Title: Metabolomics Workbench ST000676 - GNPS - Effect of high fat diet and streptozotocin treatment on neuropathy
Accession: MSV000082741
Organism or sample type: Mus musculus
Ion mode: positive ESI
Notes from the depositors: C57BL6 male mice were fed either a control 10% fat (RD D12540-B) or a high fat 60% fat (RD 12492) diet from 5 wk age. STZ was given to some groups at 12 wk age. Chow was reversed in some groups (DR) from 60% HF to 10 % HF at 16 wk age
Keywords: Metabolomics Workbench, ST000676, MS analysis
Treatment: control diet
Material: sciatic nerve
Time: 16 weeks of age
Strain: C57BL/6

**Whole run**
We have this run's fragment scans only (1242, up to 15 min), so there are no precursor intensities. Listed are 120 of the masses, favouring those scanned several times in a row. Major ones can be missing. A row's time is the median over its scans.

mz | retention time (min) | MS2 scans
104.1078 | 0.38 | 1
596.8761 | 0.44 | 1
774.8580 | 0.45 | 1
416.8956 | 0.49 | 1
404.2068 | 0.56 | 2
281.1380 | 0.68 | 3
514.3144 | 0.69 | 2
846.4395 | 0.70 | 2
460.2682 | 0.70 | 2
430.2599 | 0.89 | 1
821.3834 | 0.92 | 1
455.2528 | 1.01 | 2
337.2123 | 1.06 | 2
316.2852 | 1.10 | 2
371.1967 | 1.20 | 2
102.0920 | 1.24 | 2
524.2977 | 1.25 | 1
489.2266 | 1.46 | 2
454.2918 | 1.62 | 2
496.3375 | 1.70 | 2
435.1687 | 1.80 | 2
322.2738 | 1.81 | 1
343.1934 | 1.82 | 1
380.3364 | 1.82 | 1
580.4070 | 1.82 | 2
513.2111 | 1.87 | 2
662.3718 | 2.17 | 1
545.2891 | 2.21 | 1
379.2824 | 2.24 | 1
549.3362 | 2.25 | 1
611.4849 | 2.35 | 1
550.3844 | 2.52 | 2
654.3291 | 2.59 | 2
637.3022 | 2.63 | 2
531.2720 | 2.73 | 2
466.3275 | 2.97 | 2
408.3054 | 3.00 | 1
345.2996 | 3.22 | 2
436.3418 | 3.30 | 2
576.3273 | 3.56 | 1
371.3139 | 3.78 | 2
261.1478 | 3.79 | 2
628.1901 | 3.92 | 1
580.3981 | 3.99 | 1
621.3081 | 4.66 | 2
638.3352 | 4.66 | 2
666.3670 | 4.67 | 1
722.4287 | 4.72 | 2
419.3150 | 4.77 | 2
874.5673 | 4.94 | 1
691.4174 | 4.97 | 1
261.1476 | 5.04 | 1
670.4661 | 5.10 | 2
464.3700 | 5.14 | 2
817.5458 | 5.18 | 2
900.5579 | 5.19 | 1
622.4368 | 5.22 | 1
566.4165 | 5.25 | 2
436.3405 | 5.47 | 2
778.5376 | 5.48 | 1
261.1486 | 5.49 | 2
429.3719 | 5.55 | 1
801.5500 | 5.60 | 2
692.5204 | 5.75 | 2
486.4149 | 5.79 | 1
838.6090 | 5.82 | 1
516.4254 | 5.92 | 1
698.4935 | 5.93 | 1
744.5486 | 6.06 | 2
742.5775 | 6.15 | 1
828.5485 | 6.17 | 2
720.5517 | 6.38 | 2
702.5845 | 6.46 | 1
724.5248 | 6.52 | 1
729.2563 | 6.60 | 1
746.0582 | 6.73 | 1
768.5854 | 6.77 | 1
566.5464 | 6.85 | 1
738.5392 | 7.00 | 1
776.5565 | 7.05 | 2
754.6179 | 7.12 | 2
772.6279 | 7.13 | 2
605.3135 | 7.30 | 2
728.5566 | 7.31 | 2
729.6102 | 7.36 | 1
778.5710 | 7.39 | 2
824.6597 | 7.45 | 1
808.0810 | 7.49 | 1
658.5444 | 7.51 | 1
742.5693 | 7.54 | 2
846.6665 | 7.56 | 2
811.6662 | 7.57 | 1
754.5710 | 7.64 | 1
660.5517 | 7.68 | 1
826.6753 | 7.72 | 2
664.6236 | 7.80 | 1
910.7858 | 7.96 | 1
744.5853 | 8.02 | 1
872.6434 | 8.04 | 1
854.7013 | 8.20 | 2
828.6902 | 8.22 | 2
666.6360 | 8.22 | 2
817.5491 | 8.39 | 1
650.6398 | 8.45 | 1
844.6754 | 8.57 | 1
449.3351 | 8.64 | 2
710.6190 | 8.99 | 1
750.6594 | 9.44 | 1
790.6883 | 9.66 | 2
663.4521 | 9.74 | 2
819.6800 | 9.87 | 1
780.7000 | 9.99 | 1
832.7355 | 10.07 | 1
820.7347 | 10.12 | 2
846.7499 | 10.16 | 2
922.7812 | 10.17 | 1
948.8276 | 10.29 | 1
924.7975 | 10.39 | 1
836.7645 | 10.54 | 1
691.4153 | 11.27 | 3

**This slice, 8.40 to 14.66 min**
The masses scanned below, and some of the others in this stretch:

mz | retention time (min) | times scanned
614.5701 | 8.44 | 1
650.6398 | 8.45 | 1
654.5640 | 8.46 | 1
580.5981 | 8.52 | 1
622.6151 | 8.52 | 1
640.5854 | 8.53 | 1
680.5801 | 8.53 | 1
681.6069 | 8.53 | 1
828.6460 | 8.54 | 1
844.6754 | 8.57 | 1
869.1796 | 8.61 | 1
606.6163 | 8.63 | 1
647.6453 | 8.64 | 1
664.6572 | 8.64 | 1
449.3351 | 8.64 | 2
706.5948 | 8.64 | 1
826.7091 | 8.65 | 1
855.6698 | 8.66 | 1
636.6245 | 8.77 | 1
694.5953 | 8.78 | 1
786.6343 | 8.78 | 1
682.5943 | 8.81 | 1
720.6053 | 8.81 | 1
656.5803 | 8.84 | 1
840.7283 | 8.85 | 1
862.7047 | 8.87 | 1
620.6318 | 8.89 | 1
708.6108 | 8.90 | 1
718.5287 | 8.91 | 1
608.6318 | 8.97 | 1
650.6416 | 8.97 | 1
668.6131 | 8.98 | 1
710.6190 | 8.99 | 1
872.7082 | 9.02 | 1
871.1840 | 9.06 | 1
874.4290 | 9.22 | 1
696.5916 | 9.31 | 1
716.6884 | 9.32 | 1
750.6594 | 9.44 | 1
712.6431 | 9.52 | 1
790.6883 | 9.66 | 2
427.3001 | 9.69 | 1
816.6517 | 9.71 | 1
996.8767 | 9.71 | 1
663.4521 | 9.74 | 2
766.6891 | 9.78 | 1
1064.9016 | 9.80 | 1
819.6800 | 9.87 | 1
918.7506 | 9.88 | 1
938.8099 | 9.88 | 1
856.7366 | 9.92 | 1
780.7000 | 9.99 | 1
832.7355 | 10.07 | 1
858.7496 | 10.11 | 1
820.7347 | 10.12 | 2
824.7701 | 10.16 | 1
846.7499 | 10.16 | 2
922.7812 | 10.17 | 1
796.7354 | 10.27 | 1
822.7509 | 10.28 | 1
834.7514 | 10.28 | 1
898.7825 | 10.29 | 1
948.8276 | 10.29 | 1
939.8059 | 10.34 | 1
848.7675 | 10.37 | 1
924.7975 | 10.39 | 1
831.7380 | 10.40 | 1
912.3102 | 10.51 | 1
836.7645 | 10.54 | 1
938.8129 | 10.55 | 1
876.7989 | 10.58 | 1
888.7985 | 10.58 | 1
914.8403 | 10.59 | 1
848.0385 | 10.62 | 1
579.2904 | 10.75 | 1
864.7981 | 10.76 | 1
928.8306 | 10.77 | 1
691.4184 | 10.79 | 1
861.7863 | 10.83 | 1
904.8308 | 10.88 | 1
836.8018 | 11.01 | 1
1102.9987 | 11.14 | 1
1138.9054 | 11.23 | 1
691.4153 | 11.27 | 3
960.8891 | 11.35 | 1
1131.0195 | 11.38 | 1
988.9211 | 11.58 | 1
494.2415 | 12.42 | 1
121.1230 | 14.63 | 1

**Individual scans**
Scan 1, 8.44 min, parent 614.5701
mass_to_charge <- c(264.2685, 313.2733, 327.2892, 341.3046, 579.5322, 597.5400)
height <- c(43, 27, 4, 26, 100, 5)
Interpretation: Precursor ion composition C37H76NO5+; no structure assigned.
Peak formulas, by exact mass:
  597.5400 C37H73O5+ loss of NH3
  579.5322 C37H71O4+ loss of H2O + NH3
  341.3046 C21H41O3+
  327.2892 C20H39O3+
  313.2733 C19H37O3+
  264.2685 C18H34N+

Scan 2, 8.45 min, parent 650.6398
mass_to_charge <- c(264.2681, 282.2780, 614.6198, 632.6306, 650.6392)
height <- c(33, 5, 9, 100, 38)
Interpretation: [M+H]+ of Cer 18:1;O2/24:0, C42H83NO3 (rule-based lipid annotation).
Peak formulas, by exact mass:
  650.6392 precursor
  632.6306 C42H82NO2+ loss of H2O
  614.6198 C42H80NO+ loss of 2 H2O
  282.2780 C18H36NO+
  264.2681 C18H34N+

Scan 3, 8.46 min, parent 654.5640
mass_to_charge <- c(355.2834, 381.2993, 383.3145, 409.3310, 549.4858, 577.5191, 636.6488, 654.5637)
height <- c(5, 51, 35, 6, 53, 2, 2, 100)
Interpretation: C39H76NO6+; most likely C39H72O6 as [M+NH4]+. No structure assigned. (p = 0.99). Class: Glycerolipids.
Peak formulas, by exact mass:
  654.5637 precursor
  577.5191 C37H69O4+ loss of C2H7NO2
  549.4858 C35H65O4+
  409.3310 C25H45O4+
  383.3145 C23H43O4+
  381.2993 C23H41O4+
  355.2834 C21H39O4+

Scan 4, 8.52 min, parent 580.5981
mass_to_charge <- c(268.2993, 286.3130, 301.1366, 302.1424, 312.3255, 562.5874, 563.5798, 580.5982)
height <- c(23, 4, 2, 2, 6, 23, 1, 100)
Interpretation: C38H78NO2+; most likely C38H77NO2 as [M+H]+. No structure assigned. (p = 0.99).
Peak formulas, by exact mass:
  580.5982 precursor
  562.5874 C38H76NO+ loss of H2O
  312.3255 C20H42NO+
  268.2993 C18H38N+
Ranked candidates for C38H77NO2 [M+H]+:
  0.29 N-[(2S,3R)-3-hydroxyoctadecan-2-yl]icosanamide, CCCCCCCCCCCCCCCCCCCC(=O)NC(C)C(O)CCCCCCCCCCCCCCC
  0.10 N-(1-hydroxyoctadecan-2-yl)icosanamide, CCCCCCCCCCCCCCCCCCCC(=O)NC(CO)CCCCCCCCCCCCCCCC
  0.61 something else

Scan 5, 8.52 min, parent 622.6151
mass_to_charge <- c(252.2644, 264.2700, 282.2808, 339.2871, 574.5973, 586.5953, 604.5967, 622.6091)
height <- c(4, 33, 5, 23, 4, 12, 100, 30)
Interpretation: Composition C40H80NO3+; not identified further.

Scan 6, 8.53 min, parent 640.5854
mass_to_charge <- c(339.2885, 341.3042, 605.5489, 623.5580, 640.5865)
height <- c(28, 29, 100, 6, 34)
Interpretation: C39H78NO5+; most likely C39H74O5 as [M+NH4]+. No structure assigned. (p = 1.00). Class: Glycerolipids.
Peak formulas, by exact mass:
  640.5865 precursor
  623.5580 C39H75O5+ loss of NH3
  605.5489 C39H73O4+ loss of H2O + NH3
  341.3042 C21H41O3+
  339.2885 C21H39O3+

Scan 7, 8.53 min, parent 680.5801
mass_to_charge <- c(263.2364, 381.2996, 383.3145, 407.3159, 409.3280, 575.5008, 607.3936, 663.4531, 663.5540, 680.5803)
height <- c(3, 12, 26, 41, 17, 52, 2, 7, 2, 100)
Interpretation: Lipid: TG 38:2 (C41H74O6, [M+NH4]+). Sum composition; the individual chains are not resolved.
Peak formulas, by exact mass:
  680.5803 precursor
  575.5008 C37H67O4+
  409.3280 C25H45O4+
  407.3159 C25H43O4+
  383.3145 C23H43O4+
  381.2996 C23H41O4+
  263.2364 C18H31O+

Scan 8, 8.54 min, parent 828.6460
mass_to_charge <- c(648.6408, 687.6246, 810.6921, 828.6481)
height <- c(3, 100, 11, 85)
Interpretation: Fragments are those of a phosphatidylethanolamine. Mass fits PE 42:2, C47H90NO8P, as [M+H]+.
Peak formulas, by exact mass:
  828.6481 precursor
  687.6246 C45H83O4+

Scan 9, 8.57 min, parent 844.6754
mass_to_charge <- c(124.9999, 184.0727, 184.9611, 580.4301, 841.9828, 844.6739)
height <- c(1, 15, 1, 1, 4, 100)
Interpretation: Level 3: PC 40:1 | C48H94NO8P | [M+H]+.
Peak formulas, by exact mass:
  844.6739 precursor
  580.4301 C30H63NO7P+
  184.0727 C5H15NO4P+
  124.9999 C2H6O4P+

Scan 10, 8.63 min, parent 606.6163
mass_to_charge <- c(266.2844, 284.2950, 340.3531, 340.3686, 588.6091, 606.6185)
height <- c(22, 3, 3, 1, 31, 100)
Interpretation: Composition C40H80NO2+; not identified further. (p = 1.00). Class: Sphingolipids.
Peak formulas, by exact mass:
  606.6185 precursor
  588.6091 C40H78NO+ loss of H2O
  284.2950 C18H38NO+
  266.2844 C18H36N+

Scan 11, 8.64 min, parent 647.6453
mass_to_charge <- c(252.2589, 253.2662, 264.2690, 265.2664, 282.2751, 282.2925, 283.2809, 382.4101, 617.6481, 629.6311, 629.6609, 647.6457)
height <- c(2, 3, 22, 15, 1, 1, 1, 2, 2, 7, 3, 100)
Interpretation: Best ion formula, uncertain: C42H83N2O2+. (p = 0.50).
Peak formulas, by exact mass:
  647.6457 precursor
  629.6311 C42H81N2O+ loss of H2O
  264.2690 C18H34N+

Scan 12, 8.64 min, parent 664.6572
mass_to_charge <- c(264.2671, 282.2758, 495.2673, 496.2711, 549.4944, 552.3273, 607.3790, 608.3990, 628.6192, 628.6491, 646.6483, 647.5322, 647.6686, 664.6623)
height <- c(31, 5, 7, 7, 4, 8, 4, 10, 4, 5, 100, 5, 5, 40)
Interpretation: Cer 18:1;O2/25:0, C43H85NO3, [M+H]+; ceramide by its class-specific fragments. Double-bond positions are not determined.
Peak formulas, by exact mass:
  664.6623 precursor
  646.6483 C43H84NO2+ loss of H2O
  264.2671 C18H34N+

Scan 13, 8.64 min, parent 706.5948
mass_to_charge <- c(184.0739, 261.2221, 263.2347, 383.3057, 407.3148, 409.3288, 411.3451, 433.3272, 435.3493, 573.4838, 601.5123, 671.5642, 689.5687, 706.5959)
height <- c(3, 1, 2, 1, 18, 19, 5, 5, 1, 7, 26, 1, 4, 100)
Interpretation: Level 3: TG 40:3 | C43H76O6 | [M+NH4]+.
Peak formulas, by exact mass:
  706.5959 precursor
  689.5687 C43H77O6+ loss of NH3
  671.5642 C43H75O5+ loss of H2O + NH3
  573.4838 C37H65O4+
  435.3493 C27H47O4+
  411.3451 C25H47O4+
  409.3288 C25H45O4+
  407.3148 C25H43O4+
  263.2347 C18H31O+
  261.2221 C18H29O+

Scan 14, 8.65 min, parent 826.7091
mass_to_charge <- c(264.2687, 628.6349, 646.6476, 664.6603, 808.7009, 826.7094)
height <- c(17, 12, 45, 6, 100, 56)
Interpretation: C49H96NO8+; most likely C49H95NO8 as [M+H]+. No structure assigned. (p = 0.99). Class: Sphingolipids.
Peak formulas, by exact mass:
  826.7094 precursor
  808.7009 C49H94NO7+ loss of H2O
  664.6603 C43H86NO3+
  646.6476 C43H84NO2+
  628.6349 C43H82NO+
  264.2687 C18H34N+

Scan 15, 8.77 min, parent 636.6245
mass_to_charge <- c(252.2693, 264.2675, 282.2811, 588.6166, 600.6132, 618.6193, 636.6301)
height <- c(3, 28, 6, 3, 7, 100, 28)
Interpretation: C41H82NO3+; most likely C41H81NO3 as [M+H]+. No structure assigned. (p = 0.99). Class: Sphingolipids.
Peak formulas, by exact mass:
  636.6301 precursor
  618.6193 C41H80NO2+ loss of H2O
  264.2675 C18H34N+

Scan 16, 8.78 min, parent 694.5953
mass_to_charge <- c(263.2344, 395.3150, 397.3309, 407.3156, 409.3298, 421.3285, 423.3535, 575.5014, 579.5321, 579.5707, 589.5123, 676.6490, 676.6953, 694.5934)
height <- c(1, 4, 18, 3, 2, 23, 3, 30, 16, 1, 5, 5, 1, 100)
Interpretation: C42H80NO6+; most likely C42H76O6 as [M+NH4]+. No structure assigned. (p = 0.96). Class: Glycerolipids.
Peak formulas, by exact mass:
  694.5934 precursor
  579.5707 C38H75O3+
  579.5321 C37H71O4+
  575.5014 C37H67O4+
  421.3285 C26H45O4+
  409.3298 C25H45O4+
  407.3156 C25H43O4+
  397.3309 C24H45O4+
  395.3150 C24H43O4+

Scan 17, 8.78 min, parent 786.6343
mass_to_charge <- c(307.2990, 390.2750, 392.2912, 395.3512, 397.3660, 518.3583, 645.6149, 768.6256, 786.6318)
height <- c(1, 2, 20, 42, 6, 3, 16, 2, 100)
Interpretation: C45H89NO7P+; most likely C45H88NO7P as [M+H]+. No structure assigned. (p = 1.00). Class: Glycerophospholipids.
Peak formulas, by exact mass:
  786.6318 precursor
  768.6256 C45H87NO6P+ loss of H2O
  645.6149 C43H81O3+
  518.3583 C27H53NO6P+
  397.3660 C25H49O3+
  395.3512 C25H47O3+
  392.2912 C20H43NO4P+
  390.2750 C20H41NO4P+

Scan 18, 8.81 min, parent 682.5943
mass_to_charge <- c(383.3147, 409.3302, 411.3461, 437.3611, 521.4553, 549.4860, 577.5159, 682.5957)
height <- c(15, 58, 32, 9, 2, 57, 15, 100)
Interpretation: Level 3: TG 38:1 | C41H76O6 | [M+NH4]+. Sum composition; the individual chains are not resolved.
Peak formulas, by exact mass:
  682.5957 precursor
  577.5159 C37H69O4+
  549.4860 C35H65O4+
  437.3611 C27H49O4+
  411.3461 C25H47O4+
  409.3302 C25H45O4+
  383.3147 C23H43O4+

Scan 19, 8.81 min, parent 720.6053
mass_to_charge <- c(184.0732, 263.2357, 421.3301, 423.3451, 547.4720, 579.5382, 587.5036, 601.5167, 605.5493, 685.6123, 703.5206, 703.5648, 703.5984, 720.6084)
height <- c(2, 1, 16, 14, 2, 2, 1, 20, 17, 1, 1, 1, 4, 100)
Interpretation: C44H82NO6+; most likely C44H78O6 as [M+NH4]+. No structure assigned. (p = 0.94). Class: Glycerolipids.
Peak formulas, by exact mass:
  720.6084 precursor
  605.5493 C39H73O4+
  601.5167 C39H69O4+
  587.5036 C38H67O4+
  547.4720 C35H63O4+
  423.3451 C26H47O4+
  421.3301 C26H45O4+
  263.2357 C18H31O+

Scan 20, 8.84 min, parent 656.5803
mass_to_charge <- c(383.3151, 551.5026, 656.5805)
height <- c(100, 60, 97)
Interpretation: C39H78NO6+; most likely C39H74O6 as [M+NH4]+. No structure assigned. (p = 0.99). Class: Glycerolipids.
Peak formulas, by exact mass:
  656.5805 precursor
  551.5026 C35H67O4+
  383.3151 C23H43O4+

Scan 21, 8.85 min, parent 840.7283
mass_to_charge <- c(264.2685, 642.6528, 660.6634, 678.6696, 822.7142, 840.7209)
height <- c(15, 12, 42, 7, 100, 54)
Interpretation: C50H98NO8+; most likely C50H97NO8 as [M+H]+. No structure assigned. (p = 0.99). Class: Sphingolipids.
Peak formulas, by exact mass:
  840.7209 precursor
  822.7142 C50H96NO7+ loss of H2O
  660.6634 C44H86NO2+
  642.6528 C44H84NO+
  264.2685 C18H34N+

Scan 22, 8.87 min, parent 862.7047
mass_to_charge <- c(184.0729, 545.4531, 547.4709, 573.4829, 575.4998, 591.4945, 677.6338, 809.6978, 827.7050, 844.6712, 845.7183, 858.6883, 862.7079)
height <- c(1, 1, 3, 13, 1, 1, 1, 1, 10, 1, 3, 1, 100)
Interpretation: Elutes with scan 21, and together they fit one molecule, C50H97NO8, as [M+H]+ there and [M+Na]+ here. [M+Na]+ of HexCer 44:1;O2, C50H97NO8. Another ion of the same compound would help confirm this. (p = 0.92).
Peak formulas, by exact mass:
  862.7079 precursor
  573.4829 C35H66NaO4+
  545.4531 C33H62NaO4+

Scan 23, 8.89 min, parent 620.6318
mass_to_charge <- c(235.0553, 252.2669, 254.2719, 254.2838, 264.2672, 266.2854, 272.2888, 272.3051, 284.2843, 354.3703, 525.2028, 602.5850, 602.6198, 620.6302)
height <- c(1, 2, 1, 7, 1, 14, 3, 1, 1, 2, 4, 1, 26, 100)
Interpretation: Composition C41H82NO2+; not identified further. (p = 0.97).
Peak formulas, by exact mass:
  620.6302 precursor
  602.6198 C41H80NO+ loss of H2O
  354.3703 C23H48NO+
  266.2854 C18H36N+
  254.2838 C17H36N+
  252.2669 C17H34N+

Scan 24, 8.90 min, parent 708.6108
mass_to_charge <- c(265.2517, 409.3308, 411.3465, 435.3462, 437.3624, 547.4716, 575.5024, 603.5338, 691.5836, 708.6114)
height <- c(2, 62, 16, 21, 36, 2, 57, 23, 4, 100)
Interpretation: Level 3: TG 40:2 | C43H78O6 | [M+NH4]+. Only the total of carbons and double bonds is known.
Peak formulas, by exact mass:
  708.6114 precursor
  691.5836 C43H79O6+ loss of NH3
  603.5338 C39H71O4+
  575.5024 C37H67O4+
  437.3624 C27H49O4+
  435.3462 C27H47O4+
  411.3465 C25H47O4+
  409.3308 C25H45O4+

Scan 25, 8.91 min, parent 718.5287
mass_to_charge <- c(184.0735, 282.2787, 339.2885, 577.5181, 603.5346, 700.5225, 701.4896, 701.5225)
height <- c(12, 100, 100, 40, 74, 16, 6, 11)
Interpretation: C39H77NO8P+; most likely C39H76NO8P as [M+H]+. No structure assigned. (p = 0.95). Class: Glycerophospholipids.
Peak formulas, by exact mass:
  700.5225 C39H75NO7P+ loss of H2O
  577.5181 C37H69O4+
  339.2885 C21H39O3+
  282.2787 C18H36NO+
  184.0735 C5H15NO4P+

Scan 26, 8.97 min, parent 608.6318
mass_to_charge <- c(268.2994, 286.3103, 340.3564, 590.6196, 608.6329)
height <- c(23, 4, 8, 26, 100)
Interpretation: C40H82NO2+; most likely C40H81NO2 as [M+H]+. No structure assigned. (p = 1.00). Class: Fatty Acyls.
Peak formulas, by exact mass:
  608.6329 precursor
  590.6196 C40H80NO+ loss of H2O
  340.3564 C22H46NO+
  286.3103 C18H40NO+
  268.2994 C18H38N+

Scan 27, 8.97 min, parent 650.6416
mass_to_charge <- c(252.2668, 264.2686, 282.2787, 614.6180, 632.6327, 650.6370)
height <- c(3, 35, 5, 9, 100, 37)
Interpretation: Level 3: Cer 18:1;O2/24:0 | C42H83NO3 | [M+H]+. Double-bond positions are not determined.
Peak formulas, by exact mass:
  650.6370 precursor
  632.6327 C42H82NO2+ loss of H2O
  614.6180 C42H80NO+ loss of 2 H2O
  282.2787 C18H36NO+
  264.2686 C18H34N+

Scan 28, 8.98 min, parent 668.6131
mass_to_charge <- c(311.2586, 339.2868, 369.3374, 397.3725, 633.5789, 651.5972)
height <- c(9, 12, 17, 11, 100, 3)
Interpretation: C41H82NO5+; most likely C41H78O5 as [M+NH4]+. No structure assigned. (p = 0.98). Class: Glycerolipids.
Peak formulas, by exact mass:
  633.5789 C41H77O4+ loss of H2O + NH3
  369.3374 C23H45O3+
  339.2868 C21H39O3+
  311.2586 C19H35O3+

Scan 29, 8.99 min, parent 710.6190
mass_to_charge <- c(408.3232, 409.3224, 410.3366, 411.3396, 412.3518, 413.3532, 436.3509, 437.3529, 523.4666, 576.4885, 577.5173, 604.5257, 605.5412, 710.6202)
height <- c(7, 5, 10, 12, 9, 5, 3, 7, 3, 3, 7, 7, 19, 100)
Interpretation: Ranked ion formulas (unconfirmed): C43H85NO4P+ 0.11.

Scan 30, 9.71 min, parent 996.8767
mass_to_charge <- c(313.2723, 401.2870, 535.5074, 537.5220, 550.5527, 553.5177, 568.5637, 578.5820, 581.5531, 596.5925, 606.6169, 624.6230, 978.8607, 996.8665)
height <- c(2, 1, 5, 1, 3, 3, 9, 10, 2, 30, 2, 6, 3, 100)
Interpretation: Tentatively the lipid HexCer 54:1;O3 (C60H117NO9, [M+H]+). (p = 0.66).
Peak formulas, by exact mass:
  606.6169 C40H80NO2+
  596.5925 C38H78NO3+
  581.5531 C37H73O4+
  578.5820 C38H76NO2+
  568.5637 C36H74NO3+
  553.5177 C35H69O4+
  550.5527 C36H72NO2+
  401.2870 C22H41O6+
  313.2723 C19H37O3+

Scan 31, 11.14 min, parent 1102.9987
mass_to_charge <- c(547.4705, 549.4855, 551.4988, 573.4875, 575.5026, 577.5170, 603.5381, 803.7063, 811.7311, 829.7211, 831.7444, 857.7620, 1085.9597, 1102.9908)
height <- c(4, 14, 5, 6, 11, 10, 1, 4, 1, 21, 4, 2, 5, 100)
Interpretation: Best ion formula, uncertain: C69H132NO8+.

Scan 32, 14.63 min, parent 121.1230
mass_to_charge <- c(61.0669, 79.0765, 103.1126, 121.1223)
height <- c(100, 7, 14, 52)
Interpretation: Best ion formula, uncertain: C6H17O2+. Some main peaks are unassigned, so the spectrum may be mixed.

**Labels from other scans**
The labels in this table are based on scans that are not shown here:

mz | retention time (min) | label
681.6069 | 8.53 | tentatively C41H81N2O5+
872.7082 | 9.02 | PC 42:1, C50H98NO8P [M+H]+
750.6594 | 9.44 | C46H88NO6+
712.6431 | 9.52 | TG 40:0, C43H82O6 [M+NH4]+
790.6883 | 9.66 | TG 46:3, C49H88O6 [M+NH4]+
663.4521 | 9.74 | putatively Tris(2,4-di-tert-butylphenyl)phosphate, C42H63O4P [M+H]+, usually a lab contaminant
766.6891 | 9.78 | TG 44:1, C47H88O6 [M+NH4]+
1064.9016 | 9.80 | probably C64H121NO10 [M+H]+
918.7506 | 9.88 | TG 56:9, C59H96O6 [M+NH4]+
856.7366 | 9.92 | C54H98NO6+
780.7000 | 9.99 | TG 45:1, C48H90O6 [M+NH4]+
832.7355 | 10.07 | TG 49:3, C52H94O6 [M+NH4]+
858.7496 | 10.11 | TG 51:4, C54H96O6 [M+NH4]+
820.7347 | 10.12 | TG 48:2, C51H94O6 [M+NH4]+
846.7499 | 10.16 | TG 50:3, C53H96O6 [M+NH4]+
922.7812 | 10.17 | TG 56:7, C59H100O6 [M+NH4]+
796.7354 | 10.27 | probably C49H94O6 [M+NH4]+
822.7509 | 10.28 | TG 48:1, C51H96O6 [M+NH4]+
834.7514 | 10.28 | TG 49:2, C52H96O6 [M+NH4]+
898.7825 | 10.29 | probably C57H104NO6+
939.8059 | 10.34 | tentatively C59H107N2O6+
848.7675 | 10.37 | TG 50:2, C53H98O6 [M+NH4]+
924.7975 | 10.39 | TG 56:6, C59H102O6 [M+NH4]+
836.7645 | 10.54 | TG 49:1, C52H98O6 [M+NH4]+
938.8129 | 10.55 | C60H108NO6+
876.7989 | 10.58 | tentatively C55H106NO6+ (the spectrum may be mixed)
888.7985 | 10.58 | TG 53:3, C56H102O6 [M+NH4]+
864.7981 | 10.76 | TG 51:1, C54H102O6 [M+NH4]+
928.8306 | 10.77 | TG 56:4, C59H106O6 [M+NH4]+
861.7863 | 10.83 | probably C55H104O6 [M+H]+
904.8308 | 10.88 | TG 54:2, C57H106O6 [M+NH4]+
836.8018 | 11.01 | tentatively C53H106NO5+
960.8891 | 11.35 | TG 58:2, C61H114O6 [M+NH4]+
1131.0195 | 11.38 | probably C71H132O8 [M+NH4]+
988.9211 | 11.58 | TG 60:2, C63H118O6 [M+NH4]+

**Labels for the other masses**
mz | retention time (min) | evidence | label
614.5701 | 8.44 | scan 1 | C37H76NO5+
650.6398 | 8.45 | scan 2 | Cer 18:1;O2/24:0, C42H83NO3 [M+H]+
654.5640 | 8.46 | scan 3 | probably C39H72O6 [M+NH4]+
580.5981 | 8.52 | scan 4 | probably C38H77NO2 [M+H]+
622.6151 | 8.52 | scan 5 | probably C40H80NO3+
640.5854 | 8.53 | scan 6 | probably C39H74O5 [M+NH4]+
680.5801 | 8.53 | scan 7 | TG 38:2, C41H74O6 [M+NH4]+
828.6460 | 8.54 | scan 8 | PE 42:2, C47H90NO8P [M+H]+
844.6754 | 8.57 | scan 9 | PC 40:1, C48H94NO8P [M+H]+
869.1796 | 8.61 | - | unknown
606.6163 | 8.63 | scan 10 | C40H80NO2+
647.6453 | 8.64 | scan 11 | tentatively C42H83N2O2+
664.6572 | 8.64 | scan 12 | Cer 18:1;O2/25:0, C43H85NO3 [M+H]+
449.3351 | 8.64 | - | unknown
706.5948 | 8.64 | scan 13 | TG 40:3, C43H76O6 [M+NH4]+
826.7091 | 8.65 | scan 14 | probably C49H95NO8 [M+H]+
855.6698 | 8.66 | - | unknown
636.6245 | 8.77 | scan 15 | probably C41H81NO3 [M+H]+
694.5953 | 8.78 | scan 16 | probably C42H76O6 [M+NH4]+
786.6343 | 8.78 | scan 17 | probably C45H88NO7P [M+H]+
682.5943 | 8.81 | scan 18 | TG 38:1, C41H76O6 [M+NH4]+
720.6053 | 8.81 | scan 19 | probably C44H78O6 [M+NH4]+
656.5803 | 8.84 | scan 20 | probably C39H74O6 [M+NH4]+
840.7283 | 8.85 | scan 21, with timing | probably [M+H]+ of the molecule that gives 862.7047 (likely HexCer 44:1;O2)
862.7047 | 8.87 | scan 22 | likely HexCer 44:1;O2, C50H97NO8 [M+Na]+
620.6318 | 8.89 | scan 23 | C41H82NO2+
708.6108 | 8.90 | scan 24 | TG 40:2, C43H78O6 [M+NH4]+
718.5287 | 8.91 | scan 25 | probably C39H76NO8P [M+H]+
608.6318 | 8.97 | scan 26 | probably C40H81NO2 [M+H]+
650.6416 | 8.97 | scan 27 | Cer 18:1;O2/24:0, C42H83NO3 [M+H]+
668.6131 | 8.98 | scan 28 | probably C41H78O5 [M+NH4]+
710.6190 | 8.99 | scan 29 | unknown
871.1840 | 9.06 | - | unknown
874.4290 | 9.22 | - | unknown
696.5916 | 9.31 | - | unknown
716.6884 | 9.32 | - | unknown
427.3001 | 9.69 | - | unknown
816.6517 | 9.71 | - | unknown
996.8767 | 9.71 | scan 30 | tentatively HexCer 54:1;O3, C60H117NO9 [M+H]+
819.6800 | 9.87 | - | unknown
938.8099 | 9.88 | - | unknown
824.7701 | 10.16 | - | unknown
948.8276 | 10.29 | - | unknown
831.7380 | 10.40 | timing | probably [M+H]+ of the molecule that gives 848.7675 (TG 50:2)
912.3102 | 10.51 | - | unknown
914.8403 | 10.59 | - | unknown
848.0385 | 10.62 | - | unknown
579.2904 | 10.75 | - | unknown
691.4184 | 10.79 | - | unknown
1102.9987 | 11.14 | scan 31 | tentatively C69H132NO8+
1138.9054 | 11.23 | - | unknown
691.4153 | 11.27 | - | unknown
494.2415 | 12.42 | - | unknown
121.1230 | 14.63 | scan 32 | tentatively C6H17O2+ (the spectrum may be mixed)

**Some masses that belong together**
- At 8.87 min, 2 masses probably come from one molecule, likely HexCer 44:1;O2 (C50H97NO8): 862.7047 [M+Na]+ and 840.7283 [M+H]+.
- At 10.37 min, 2 masses probably come from one molecule, TG 50:2 (C53H98O6): 848.7675 [M+NH4]+ and 831.7380 [M+H]+.